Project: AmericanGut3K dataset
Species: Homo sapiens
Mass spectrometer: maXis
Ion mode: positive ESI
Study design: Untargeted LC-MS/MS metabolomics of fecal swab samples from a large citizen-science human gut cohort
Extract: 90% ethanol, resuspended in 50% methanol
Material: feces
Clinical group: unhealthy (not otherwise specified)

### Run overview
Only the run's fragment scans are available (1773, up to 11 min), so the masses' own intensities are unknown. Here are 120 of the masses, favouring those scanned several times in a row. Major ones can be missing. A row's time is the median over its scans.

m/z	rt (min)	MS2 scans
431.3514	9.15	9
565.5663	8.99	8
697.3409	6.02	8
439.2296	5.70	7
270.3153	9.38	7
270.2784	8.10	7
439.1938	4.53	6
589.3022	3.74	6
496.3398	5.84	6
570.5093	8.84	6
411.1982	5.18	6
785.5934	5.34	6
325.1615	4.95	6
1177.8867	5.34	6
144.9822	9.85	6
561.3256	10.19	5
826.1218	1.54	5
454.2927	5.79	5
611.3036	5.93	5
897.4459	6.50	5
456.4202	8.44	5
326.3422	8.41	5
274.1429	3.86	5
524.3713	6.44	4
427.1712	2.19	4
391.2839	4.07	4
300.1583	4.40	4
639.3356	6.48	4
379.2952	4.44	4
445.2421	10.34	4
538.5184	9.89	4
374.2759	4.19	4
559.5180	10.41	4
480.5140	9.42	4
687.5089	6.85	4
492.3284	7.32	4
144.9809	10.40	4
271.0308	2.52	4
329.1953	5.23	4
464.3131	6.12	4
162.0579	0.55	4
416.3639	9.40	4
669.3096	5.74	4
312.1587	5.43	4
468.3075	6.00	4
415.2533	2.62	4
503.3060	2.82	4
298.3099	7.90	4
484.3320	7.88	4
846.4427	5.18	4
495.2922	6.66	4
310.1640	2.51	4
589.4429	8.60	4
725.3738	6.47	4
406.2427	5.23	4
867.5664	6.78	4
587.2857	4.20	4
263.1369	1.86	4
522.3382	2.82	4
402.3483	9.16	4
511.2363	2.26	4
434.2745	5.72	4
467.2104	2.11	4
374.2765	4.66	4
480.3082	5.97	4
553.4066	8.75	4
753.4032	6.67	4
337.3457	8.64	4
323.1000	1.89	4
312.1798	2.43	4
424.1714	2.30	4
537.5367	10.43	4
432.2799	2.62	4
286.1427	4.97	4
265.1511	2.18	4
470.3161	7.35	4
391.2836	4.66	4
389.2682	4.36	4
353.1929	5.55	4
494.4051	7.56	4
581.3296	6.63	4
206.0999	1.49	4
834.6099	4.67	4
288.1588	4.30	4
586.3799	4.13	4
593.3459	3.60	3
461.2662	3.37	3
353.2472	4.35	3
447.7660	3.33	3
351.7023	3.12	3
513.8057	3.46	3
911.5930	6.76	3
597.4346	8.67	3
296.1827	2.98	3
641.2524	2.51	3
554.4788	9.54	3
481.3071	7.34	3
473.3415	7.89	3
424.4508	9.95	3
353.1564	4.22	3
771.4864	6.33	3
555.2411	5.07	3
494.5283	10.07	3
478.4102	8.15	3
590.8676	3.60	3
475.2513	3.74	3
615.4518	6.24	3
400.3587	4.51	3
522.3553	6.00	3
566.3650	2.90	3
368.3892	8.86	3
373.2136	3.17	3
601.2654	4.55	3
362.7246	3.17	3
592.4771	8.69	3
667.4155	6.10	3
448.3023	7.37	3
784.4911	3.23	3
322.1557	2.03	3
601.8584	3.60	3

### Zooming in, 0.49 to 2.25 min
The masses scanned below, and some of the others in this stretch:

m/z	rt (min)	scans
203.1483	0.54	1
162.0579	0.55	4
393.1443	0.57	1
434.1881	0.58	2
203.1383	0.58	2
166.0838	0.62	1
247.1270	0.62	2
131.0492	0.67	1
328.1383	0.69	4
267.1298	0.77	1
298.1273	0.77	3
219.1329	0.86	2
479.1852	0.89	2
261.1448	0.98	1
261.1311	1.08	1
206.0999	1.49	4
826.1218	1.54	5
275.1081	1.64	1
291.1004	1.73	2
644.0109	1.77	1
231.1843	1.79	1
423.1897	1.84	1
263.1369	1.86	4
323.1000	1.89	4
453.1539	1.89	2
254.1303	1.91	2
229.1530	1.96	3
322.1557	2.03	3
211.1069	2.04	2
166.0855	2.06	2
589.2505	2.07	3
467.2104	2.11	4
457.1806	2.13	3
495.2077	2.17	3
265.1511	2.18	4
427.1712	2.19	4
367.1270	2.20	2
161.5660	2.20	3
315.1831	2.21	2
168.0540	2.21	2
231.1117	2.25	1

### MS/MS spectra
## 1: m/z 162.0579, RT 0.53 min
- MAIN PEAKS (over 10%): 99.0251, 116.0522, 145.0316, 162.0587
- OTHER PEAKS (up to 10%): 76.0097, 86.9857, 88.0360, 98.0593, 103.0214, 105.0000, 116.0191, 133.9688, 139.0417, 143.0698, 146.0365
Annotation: Ion C6H12NO2S+, likely [M+H]+ of C6H11NO2S; structure open. (p = 0.91).
Peaks: 162.0587 C6H12NO2S+ (precursor); 145.0316 C6H9O2S+ (NH3 lost); 116.0522 C5H10NS+ (CH2O2 lost); 105.0000 C3H5O2S+ (C3H7N lost); 103.0214 C4H7OS+ (C2H5NO lost); 99.0251 C5H7S+ (CH5NO2 lost)

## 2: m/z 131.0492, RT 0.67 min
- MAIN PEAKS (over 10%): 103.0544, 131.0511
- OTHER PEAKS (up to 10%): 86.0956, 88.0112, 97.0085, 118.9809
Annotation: The ion is C9H7O+. (p = 0.98).
Possible structures for C9H8O2 [M+H-H2O]+ (probability): Cinnamic acid, O=C(O)C=Cc1ccccc1, p=28%; something else, p=72%
Peaks: 103.0544 C8H7+ (CO lost)

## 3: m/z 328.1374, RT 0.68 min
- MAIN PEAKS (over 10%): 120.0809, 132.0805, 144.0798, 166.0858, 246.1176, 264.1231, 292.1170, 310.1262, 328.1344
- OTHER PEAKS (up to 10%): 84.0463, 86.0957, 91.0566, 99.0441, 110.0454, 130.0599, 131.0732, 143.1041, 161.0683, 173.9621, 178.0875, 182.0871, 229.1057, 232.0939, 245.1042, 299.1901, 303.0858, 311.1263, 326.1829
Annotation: Ion C15H22NO7+, likely [M+H]+ of C15H21NO7; structure open. (p = 0.99). Class: Carboxylic acids and derivatives.
Peaks: 328.1344 C15H22NO7+ (precursor); 310.1262 C15H20NO6+ (H2O lost); 292.1170 C15H18NO5+ (2 H2O lost); 264.1231 C14H18NO4+ (CH2O2 + H2O lost); 229.1057 C11H17O5+ (C4H5NO2 lost); 166.0858 C9H12NO2+ (C6H10O5 lost); 144.0798 C10H10N+ (C5H12O7 lost); 132.0805 C9H10N+ (C6H12O7 lost); 120.0809 C8H10N+; 110.0454 C2H8NO4+; 99.0441 C5H7O2+; 86.0957 C5H12N+

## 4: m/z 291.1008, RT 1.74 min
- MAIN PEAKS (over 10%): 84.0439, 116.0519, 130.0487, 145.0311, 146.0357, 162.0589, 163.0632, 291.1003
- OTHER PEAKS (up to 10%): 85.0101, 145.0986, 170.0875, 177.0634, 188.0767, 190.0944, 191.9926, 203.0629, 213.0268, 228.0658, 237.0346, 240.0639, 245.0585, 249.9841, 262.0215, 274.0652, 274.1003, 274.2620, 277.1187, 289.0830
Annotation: [M+H]+ of C11H18N2O5S; best candidate, uncertain: CC=CSCC(NC(=O)CCC(N)C(=O)O)C(=O)O. (p = 0.53).
Possible structures for C11H18N2O5S [M+H]+ (probability): CC=CSCC(NC(=O)CCC(N)C(=O)O)C(=O)O, p=53%; CC=CN(C(=O)CCC(N)C(=O)O)C(CS)C(=O)O, p=6%; something else, p=41%
Peaks: 291.1003 C11H19N2O5S+ (precursor); 245.0585 C9H13N2O4S+ (C2H6O lost); 162.0589 C6H12NO2S+ (C5H7NO3 lost); 145.0311 C6H9O2S+ (C5H10N2O3 lost); 130.0487 C5H8NO3+ (C6H11NO2S lost); 116.0519 C5H10NS+ (C6H9NO5 lost); 85.0101 C4H5S+; 84.0439 C4H6NO+

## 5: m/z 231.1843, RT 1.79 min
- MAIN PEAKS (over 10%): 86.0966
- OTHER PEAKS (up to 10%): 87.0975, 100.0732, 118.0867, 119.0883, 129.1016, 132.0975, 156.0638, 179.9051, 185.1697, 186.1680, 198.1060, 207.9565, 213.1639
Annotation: Small ions: 86.0966 C5H12N+. Formula candidates: C15H23N2+, score 0.14. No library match.

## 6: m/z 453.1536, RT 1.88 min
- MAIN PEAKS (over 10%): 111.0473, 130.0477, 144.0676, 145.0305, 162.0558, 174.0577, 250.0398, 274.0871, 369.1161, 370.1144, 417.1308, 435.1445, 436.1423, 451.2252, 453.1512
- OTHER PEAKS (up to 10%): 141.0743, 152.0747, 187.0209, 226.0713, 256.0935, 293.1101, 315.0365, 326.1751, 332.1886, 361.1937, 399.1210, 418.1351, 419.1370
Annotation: Neutral losses: 2 H2O to 417.1308. Formula candidates: C22H25F3N2O3P+, score 0.08. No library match.

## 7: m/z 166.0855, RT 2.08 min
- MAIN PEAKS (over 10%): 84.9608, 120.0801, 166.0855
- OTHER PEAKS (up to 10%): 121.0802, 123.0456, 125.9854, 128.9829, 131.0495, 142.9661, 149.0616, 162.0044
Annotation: Ion C9H12NO2+, likely [M+H]+ of C9H11NO2; structure open. A better scan would help confirm this. (p = 0.87).
Possible structures for C9H11NO2 [M+H]+ (probability): Phenylalanine, NC(Cc1ccccc1)C(=O)O, p=19%; something else, p=81%
Peaks: 166.0855 C9H12NO2+ (precursor); 131.0495 C9H7O+ (H2O + NH3 lost); 120.0801 C8H10N+ (CH2O2 lost)

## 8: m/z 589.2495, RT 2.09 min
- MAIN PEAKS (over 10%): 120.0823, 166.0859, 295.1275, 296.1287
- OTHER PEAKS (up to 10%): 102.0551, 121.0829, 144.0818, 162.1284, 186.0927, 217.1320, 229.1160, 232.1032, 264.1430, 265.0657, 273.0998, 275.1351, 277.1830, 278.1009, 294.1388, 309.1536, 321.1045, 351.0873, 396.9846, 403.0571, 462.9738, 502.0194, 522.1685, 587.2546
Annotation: The ion is C28H37N4O10+. (p = 1.00).
Peaks: 295.1275 C14H19N2O5+; 166.0859 C9H12NO2+

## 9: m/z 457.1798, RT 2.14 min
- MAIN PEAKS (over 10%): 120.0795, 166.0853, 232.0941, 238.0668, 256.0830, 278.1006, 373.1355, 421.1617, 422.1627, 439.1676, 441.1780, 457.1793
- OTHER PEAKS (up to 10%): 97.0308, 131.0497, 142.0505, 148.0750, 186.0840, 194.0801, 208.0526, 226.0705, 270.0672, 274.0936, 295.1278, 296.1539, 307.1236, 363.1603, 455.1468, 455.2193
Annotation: Neutral losses: H2O to 439.1676, C6H10O5 to 295.1278. No confident formula. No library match.

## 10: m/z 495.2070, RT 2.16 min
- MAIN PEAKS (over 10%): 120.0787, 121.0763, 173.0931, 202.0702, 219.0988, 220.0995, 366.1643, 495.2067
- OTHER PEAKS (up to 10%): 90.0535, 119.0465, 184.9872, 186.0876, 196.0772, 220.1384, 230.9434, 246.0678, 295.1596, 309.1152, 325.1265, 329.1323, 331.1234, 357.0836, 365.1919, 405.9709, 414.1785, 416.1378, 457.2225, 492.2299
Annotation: Neutral losses: C5H7NO3 to 366.1643. Small ions: 90.0535 C3H8NO2+. No confident formula. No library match.

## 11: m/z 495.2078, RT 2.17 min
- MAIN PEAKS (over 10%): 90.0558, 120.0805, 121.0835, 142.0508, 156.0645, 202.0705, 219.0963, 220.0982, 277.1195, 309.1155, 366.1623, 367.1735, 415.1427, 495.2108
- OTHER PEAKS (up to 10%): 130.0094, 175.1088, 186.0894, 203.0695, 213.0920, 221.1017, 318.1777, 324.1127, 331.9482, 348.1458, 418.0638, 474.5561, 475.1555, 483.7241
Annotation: Best ion formula, uncertain: C22H31N4O9+. (p = 0.56).
Peaks: 495.2108 C22H31N4O9+ (precursor); 415.1427 C16H23N4O9+ (C6H8 lost); 309.1155 C12H21O9+ (C10H10N4 lost); 277.1195 C19H17O2+; 219.0963 C8H15N2O5+; 203.0695 C12H11O3+; 202.0705 C8H12NO5+; 156.0645 C7H10NO3+; 120.0805 C8H10N+; 90.0558 C3H8NO2+

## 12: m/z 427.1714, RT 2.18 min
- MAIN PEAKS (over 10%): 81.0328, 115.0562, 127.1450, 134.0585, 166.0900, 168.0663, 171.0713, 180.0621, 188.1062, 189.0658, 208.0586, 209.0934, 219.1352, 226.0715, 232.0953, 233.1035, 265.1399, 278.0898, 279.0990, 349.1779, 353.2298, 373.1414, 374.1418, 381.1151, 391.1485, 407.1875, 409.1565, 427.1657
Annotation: Neutral losses: 2 H2O to 391.1485. Formula candidates: C20H31N2O4S2+, score 0.08. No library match.

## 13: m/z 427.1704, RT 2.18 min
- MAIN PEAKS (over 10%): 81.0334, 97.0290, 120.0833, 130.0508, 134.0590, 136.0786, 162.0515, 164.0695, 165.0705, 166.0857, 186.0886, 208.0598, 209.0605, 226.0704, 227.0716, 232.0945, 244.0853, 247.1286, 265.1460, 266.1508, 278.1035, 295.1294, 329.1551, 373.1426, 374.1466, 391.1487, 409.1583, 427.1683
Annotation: Neutral losses: H2O to 409.1583, 2 H2O to 391.1487, C5H8O4 to 295.1294. Small ions: 97.0290 C5H5O2+. No confident formula. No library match.

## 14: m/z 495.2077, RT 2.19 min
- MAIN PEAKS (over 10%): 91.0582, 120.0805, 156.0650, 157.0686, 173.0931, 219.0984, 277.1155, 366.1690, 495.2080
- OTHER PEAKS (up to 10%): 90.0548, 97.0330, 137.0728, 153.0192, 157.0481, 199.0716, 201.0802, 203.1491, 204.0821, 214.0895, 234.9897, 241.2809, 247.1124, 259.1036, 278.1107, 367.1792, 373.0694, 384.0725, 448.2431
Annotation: Best ion formula, uncertain: C22H31N4O9+. (p = 0.56).
Peaks: 495.2080 C22H31N4O9+ (precursor); 278.1107 C13H16N3O4+; 277.1155 C14H17N2O4+; 259.1036 C9H15N4O5+; 247.1124 C18H15O+; 219.0984 C8H15N2O5+; 203.1491 C8H19N4O2+; 199.0716 C8H11N2O4+; 157.0481 C7H9O4+; 156.0650 C7H10NO3+; 120.0805 C8H10N+; 90.0548 C3H8NO2+

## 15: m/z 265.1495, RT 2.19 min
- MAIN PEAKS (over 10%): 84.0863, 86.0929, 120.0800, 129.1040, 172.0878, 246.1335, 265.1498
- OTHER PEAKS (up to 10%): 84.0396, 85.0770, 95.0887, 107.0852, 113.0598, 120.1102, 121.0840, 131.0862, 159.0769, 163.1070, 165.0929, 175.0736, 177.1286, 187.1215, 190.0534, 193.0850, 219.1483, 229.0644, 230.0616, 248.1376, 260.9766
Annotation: No confident formula. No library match.

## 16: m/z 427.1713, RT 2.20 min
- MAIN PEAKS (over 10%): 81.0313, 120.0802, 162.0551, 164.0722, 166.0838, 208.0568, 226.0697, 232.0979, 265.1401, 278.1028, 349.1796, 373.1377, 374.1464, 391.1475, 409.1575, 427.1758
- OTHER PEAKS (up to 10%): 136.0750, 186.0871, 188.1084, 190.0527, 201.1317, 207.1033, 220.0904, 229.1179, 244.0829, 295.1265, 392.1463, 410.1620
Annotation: Neutral losses: H2O to 409.1575, 2 H2O to 391.1475, 3 H2O to 373.1377, C5H8O4 to 295.1265. Small ions: 120.0802 C8H10N+. No confident formula. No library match.

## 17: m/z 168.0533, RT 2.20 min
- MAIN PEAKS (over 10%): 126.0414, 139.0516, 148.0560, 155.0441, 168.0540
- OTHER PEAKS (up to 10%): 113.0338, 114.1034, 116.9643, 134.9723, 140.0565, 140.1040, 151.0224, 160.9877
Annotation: Neutral losses: C2H2O to 126.0414. Small ions: 155.0441 C6H7N2O3+. No confident formula. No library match.

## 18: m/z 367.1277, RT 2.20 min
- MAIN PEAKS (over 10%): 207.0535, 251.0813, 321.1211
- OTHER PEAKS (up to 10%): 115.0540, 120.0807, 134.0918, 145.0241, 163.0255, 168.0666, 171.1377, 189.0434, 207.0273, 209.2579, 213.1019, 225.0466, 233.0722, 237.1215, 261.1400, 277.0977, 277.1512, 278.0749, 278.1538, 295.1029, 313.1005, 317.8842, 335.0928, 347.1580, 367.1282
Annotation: Ion C20H19N2O5+, likely [M+H]+ of C20H18N2O5; structure open. A better scan would help confirm this. (p = 0.74).
Peaks: 367.1282 C20H19N2O5+ (precursor); 321.1211 C19H17N2O3+ (CH2O2 lost); 277.0977 C17H13N2O2+ (C3H6O3 lost); 251.0813 C15H11N2O2+ (C5H8O3 lost); 207.0535 C13H7N2O+ (C7H12O4 lost); 145.0241 C4H5N2O4+; 120.0807 C8H10N+; 115.0540 C9H7+

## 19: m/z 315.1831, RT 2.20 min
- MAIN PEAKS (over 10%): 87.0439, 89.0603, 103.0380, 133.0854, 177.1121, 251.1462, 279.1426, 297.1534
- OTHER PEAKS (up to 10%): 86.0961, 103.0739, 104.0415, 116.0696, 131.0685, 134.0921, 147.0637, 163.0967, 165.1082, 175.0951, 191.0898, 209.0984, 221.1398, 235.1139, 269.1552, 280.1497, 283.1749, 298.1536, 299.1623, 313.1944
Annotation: Probably not a sample metabolite as such: magnesium adduct ion, MgC15H31O3S+. (p = 0.50)

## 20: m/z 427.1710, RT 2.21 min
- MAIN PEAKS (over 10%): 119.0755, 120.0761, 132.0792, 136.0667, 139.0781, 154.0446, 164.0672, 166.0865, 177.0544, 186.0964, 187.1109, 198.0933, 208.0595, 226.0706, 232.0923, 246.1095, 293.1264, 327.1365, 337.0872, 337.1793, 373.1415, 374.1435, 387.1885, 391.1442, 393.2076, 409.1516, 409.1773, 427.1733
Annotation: No confident formula. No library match.

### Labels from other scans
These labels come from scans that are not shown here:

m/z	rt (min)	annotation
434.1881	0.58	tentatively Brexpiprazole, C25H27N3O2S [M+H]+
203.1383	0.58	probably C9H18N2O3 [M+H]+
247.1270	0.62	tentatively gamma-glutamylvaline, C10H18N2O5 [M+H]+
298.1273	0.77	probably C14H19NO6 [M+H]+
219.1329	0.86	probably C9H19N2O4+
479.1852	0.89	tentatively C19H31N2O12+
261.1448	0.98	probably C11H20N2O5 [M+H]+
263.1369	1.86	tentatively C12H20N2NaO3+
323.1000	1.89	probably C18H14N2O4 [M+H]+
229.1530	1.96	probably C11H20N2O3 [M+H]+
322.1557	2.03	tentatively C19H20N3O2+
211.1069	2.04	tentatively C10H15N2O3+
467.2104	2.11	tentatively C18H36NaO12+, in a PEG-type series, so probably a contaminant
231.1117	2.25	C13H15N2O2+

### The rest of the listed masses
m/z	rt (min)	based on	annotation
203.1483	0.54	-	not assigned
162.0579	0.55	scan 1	probably C6H11NO2S [M+H]+
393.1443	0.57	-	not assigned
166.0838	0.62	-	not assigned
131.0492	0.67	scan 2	C9H7O+
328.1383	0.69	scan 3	probably C15H21NO7 [M+H]+
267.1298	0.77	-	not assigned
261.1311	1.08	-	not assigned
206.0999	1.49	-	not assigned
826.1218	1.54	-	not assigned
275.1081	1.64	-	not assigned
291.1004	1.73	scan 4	tentatively CC=CSCC(NC(=O)CCC(N)C(=O)O)C(=O)O, C11H18N2O5S [M+H]+
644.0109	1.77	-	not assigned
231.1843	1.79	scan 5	not assigned
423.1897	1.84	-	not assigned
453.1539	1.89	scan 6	not assigned
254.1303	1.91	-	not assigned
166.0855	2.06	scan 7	probably C9H11NO2 [M+H]+
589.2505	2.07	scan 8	C28H37N4O10+
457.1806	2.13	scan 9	not assigned
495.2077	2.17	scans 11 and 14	tentatively C22H31N4O9+
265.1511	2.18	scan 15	not assigned
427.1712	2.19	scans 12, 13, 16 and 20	not assigned
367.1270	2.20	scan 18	probably C20H18N2O5 [M+H]+
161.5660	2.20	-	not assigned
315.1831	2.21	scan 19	probably a magnesium adduct ion, in a PEG-type series, so probably a contaminant
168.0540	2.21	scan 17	not assigned